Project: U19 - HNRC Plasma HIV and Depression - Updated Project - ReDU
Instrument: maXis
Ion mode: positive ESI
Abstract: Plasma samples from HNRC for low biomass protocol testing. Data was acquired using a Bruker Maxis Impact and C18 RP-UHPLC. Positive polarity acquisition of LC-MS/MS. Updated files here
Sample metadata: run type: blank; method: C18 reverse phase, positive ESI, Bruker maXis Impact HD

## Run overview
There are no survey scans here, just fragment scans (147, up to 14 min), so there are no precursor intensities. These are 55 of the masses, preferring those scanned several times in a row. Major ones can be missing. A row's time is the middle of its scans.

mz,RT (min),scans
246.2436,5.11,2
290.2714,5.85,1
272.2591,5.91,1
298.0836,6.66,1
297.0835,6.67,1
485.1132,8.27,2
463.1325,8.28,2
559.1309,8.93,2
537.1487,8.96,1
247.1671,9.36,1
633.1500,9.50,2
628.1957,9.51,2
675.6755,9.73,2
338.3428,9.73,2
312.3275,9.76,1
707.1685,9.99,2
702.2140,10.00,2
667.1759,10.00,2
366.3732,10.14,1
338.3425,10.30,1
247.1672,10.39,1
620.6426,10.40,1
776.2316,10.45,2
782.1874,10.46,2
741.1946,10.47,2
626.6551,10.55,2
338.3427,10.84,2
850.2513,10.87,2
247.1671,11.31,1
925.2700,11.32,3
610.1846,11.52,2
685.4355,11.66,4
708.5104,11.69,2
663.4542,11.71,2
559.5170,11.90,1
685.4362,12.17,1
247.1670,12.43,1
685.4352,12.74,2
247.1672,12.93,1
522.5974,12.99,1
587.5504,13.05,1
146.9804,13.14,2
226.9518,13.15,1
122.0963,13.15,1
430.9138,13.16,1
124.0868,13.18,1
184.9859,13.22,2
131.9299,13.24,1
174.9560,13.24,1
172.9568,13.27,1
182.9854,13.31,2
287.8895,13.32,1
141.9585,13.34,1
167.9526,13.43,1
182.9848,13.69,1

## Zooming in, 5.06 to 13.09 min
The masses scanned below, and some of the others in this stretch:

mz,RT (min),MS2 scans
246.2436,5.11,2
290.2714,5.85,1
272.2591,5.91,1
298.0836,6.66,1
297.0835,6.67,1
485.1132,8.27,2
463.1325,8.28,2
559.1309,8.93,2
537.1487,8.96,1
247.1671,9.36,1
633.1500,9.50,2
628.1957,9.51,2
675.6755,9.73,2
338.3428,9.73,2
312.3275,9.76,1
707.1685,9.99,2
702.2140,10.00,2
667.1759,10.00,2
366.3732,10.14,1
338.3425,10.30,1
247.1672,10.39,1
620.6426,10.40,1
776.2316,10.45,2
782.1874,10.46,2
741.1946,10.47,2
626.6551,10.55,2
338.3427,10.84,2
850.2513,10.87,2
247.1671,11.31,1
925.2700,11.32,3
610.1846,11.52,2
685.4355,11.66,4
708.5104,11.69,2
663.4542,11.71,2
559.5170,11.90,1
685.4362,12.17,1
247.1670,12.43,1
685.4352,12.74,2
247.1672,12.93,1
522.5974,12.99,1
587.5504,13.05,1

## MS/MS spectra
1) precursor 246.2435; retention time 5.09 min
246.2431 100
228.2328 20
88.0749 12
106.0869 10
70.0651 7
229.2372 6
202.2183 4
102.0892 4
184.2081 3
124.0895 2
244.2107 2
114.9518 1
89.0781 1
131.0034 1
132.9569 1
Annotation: Ion formula C14H32NO2+; adduct and structure open. A better scan would help confirm this. Confidence 0.98.
Peaks:
- 228.2328: C14H30NO+ (H2O lost)
- 246.2431: C14H32NO2+ precursor

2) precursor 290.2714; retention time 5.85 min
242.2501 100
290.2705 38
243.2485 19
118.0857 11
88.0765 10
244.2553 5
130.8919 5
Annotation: By mass alone: 88.0765 C4H10NO+. No confident formula. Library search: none.

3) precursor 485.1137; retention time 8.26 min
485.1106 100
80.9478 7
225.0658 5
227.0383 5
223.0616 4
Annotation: Ion formula C23H21F3N2NaO3S+; adduct and structure open. Another ion of the same compound would help confirm this. Confidence 0.90.
Peaks:
- 227.0383: C11H6F2N2Na+
- 485.1106: C23H21F3N2NaO3S+ precursor

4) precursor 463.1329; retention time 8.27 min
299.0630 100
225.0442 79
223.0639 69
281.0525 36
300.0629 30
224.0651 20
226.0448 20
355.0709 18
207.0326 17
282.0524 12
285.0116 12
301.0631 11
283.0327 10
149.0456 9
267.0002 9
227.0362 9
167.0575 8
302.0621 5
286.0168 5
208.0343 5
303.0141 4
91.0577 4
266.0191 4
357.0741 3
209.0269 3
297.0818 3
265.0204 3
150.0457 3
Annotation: No confident formula. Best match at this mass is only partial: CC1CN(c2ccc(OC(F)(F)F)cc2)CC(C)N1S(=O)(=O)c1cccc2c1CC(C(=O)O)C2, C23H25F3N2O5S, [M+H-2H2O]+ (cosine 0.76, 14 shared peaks).

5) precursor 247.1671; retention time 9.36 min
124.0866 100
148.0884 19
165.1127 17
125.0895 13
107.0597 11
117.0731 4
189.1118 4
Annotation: Ion formula probably C12H19N6+. Confidence 0.74.
Peaks:
- 107.0597: C6H7N2+
- 124.0866: C6H10N3+
- 165.1127: C8H13N4+ (C4H6N2 lost)

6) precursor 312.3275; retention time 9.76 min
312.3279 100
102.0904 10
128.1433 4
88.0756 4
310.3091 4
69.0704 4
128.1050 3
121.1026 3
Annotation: C20H42NO+; most likely C20H41NO as [M+H]+. No structure assigned. Confidence 0.87.
Ranked candidates for C20H41NO [M+H]+:
- Icosanamide, CCCCCCCCCCCCCCCCCCCC(N)=O, p=0.22
- not listed, p=0.78
Peaks:
- 69.0704: C5H9+
- 88.0756: C4H10NO+
- 102.0904: C5H12NO+
- 128.1433: C8H18N+
- 312.3279: C20H42NO+ precursor

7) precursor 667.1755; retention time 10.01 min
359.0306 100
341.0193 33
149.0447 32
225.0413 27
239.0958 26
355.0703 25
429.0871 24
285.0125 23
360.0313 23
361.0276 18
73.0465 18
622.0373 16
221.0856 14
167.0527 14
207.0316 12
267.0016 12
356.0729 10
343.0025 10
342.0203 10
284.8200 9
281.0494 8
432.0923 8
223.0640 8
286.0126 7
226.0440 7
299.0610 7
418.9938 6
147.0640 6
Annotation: Reads as siloxane background ion. Confidence 0.95.

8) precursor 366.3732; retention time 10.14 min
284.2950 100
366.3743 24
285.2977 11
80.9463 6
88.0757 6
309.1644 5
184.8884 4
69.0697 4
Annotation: Tentatively N-cyclohexyloctadecanamide, CCCCCCCCCCCCCCCCCC(=O)NC1CCCCC1 or a related isomer (C24H47NO, [M+H]+). Confidence 0.65.
Peaks:
- 88.0757: C4H10NO+
- 284.2950: C18H38NO+ (C6H10 lost)
- 366.3743: C24H48NO+ precursor

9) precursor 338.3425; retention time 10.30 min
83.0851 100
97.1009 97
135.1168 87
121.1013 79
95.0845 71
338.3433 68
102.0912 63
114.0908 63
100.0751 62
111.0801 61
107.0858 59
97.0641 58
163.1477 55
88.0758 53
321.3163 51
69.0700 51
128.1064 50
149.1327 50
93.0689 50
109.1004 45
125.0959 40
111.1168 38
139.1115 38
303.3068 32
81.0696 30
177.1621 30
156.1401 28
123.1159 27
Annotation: C22H44NO+; most likely C22H43NO as [M+H]+. No structure assigned. Confidence 0.95. Class: Fatty Acyls.
Peaks:
- 69.0700: C5H9+
- 81.0696: C6H9+
- 83.0851: C6H11+
- 88.0758: C4H10NO+
- 93.0689: C7H9+
- 95.0845: C7H11+
- 97.0641: C6H9O+
- 97.1009: C7H13+
- 100.0751: C5H10NO+
- 102.0912: C5H12NO+
- 107.0858: C8H11+
- 109.1004: C8H13+
- 111.0801: C7H11O+
- 111.1168: C8H15+
- 114.0908: C6H12NO+
- 121.1013: C9H13+
- 123.1159: C9H15+
- 125.0959: C8H13O+
- 128.1064: C7H14NO+
- 135.1168: C10H15+
- 139.1115: C9H15O+
- 149.1327: C11H17+
- 163.1477: C12H19+
- 303.3068: C22H39+ (H2O + NH3 lost)
- 321.3163: C22H41O+ (NH3 lost)
- 338.3433: C22H44NO+ precursor

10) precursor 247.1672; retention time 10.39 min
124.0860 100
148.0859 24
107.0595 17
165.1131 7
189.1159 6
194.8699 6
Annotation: Ion formula probably C12H19N6+. Confidence 0.74.
Peaks:
- 107.0595: C6H7N2+
- 124.0860: C6H10N3+
- 148.0859: C8H10N3+ (C4H9N3 lost)
- 165.1131: C8H13N4+ (C4H6N2 lost)

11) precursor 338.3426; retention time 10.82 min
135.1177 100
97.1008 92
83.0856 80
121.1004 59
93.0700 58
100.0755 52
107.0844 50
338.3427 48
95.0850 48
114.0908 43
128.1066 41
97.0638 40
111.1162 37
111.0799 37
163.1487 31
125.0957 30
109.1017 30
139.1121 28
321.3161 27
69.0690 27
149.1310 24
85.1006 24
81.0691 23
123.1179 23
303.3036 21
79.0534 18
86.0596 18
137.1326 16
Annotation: C22H44NO+; most likely C22H43NO as [M+H]+. No structure assigned. Confidence 0.96. Class: Fatty Acyls.
Peaks:
- 69.0690: C5H9+
- 79.0534: C6H7+
- 81.0691: C6H9+
- 83.0856: C6H11+
- 85.1006: C6H13+
- 86.0596: C4H8NO+
- 93.0700: C7H9+
- 95.0850: C7H11+
- 97.0638: C6H9O+
- 97.1008: C7H13+
- 100.0755: C5H10NO+
- 109.1017: C8H13+
- 111.0799: C7H11O+
- 111.1162: C8H15+
- 114.0908: C6H12NO+
- 121.1004: C9H13+
- 123.1179: C9H15+
- 125.0957: C8H13O+
- 128.1066: C7H14NO+
- 135.1177: C10H15+
- 137.1326: C10H17+
- 139.1121: C9H15O+
- 163.1487: C12H19+
- 303.3036: C22H39+ (H2O + NH3 lost)
- 321.3161: C22H41O+ (NH3 lost)
- 338.3427: C22H44NO+ precursor

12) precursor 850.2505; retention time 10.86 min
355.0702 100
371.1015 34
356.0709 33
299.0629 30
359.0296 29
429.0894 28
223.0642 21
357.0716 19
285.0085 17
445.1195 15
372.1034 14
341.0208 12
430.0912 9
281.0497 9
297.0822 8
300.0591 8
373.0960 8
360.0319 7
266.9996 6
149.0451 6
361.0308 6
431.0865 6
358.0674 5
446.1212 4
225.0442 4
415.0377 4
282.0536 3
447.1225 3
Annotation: Reads as siloxane background ion. Confidence 0.95.

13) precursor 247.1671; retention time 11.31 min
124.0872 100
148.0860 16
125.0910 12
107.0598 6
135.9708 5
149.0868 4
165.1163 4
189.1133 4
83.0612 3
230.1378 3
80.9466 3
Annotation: Ion formula probably C12H19N6+. Confidence 0.74.
Peaks:
- 107.0598: C6H7N2+
- 124.0872: C6H10N3+
- 148.0860: C8H10N3+ (C4H9N3 lost)

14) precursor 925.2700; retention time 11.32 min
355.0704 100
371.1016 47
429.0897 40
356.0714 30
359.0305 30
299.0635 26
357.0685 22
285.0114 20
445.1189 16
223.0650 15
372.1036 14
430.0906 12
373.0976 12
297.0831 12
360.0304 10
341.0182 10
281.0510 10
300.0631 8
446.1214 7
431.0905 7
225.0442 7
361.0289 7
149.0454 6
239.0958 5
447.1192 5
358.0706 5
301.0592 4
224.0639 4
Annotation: Reads as siloxane background ion. Confidence 0.95.

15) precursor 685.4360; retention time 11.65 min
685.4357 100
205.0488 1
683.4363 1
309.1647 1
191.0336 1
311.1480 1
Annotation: Ion formula C42H63NaO4P+; adduct and structure open. Another ion of the same compound would help confirm this.

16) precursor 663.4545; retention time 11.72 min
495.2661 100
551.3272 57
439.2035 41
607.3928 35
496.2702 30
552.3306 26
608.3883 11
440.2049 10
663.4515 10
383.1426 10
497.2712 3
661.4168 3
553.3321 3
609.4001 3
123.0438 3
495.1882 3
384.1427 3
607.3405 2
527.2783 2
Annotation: [M+H]+, C42H63O4P, CC(C)(C)c1ccc(OP(=O)(Oc2ccc(C(C)(C)C)cc2C(C)(C)C)Oc2ccc(C(C)(C)C)cc2C(C)(C)C)c(C(C)(C)C)c1, Tris(2,4-di-tert-butylphenyl)phosphate [level 2] Stereochemistry is not determined. (Organic acids and derivatives > Organic phosphoric acids and derivatives).
Peaks:
- 383.1426: C22H24O4P+
- 439.2035: C26H32O4P+
- 495.2661: C30H40O4P+
- 551.3272: C34H48O4P+
- 607.3928: C38H56O4P+ (C4H8 lost)
- 663.4515: C42H64O4P+ precursor

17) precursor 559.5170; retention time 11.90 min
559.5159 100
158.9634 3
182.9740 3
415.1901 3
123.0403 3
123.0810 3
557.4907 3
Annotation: Ion formula C34H68N2NaO2+; adduct and structure open. Another ion of the same compound would help confirm this.

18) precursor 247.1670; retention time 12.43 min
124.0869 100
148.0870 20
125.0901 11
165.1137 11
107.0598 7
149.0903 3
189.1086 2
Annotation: Ion formula probably C12H19N6+. Confidence 0.74.
Peaks:
- 107.0598: C6H7N2+
- 124.0869: C6H10N3+
- 148.0870: C8H10N3+ (C4H9N3 lost)
- 165.1137: C8H13N4+ (C4H6N2 lost)

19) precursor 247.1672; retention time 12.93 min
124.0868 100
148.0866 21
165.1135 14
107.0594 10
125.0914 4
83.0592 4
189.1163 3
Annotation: Ion formula probably C12H19N6+. Confidence 0.74.
Peaks:
- 107.0594: C6H7N2+
- 124.0868: C6H10N3+
- 148.0866: C8H10N3+ (C4H9N3 lost)
- 165.1135: C8H13N4+ (C4H6N2 lost)

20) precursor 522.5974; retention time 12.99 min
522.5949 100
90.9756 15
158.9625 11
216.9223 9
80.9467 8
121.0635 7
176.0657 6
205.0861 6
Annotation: Reads as inorganic or metal-containing ion. Confidence 0.80.

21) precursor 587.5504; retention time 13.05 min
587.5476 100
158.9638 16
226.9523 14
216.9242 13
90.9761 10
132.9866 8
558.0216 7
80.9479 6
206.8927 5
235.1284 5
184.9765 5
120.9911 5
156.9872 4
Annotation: Reads as inorganic or metal-containing ion. Confidence 0.80.

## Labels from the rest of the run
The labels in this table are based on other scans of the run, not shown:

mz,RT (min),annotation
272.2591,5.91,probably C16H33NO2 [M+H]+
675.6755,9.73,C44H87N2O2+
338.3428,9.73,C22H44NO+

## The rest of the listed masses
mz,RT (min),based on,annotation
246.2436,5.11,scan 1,probably C14H32NO2+
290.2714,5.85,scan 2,unassigned
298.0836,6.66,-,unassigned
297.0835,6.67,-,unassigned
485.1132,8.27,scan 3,probably C23H21F3N2NaO3S+
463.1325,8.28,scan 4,unassigned
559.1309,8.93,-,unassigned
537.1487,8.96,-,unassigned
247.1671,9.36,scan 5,tentatively C12H19N6+
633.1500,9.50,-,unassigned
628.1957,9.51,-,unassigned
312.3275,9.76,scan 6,probably C20H41NO [M+H]+
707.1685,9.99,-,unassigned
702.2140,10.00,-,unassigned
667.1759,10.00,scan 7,probably a siloxane background ion
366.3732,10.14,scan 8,"tentatively N-cyclohexyloctadecanamide or an isomer, C24H47NO [M+H]+, usually a lab contaminant"
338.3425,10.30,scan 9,probably C22H43NO [M+H]+
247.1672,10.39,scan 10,tentatively C12H19N6+
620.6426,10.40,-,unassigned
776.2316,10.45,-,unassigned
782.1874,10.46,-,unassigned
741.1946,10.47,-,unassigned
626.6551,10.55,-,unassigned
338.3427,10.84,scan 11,probably C22H43NO [M+H]+
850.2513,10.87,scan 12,probably a siloxane background ion
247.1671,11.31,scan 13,tentatively C12H19N6+
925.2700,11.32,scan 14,probably a siloxane background ion
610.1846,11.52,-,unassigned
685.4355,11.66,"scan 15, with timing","probably [M+Na]+ of the molecule that gives 663.4542 (putatively Tris(2,4-di-tert-butylphenyl)phosphate), usually a lab contaminant"
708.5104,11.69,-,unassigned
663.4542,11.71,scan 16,"putatively Tris(2,4-di-tert-butylphenyl)phosphate, C42H63O4P [M+H]+, usually a lab contaminant"
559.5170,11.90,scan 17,probably C34H68N2NaO2+
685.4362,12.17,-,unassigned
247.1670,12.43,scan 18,tentatively C12H19N6+
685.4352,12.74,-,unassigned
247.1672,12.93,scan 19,tentatively C12H19N6+
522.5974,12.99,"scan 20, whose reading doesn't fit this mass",unassigned
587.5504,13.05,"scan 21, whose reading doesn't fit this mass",unassigned

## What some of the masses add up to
- At 11.71 min, 2 masses probably come from one molecule, putatively Tris(2,4-di-tert-butylphenyl)phosphate (C42H63O4P), usually a lab contaminant: 663.4542 [M+H]+ and 685.4355 [M+Na]+.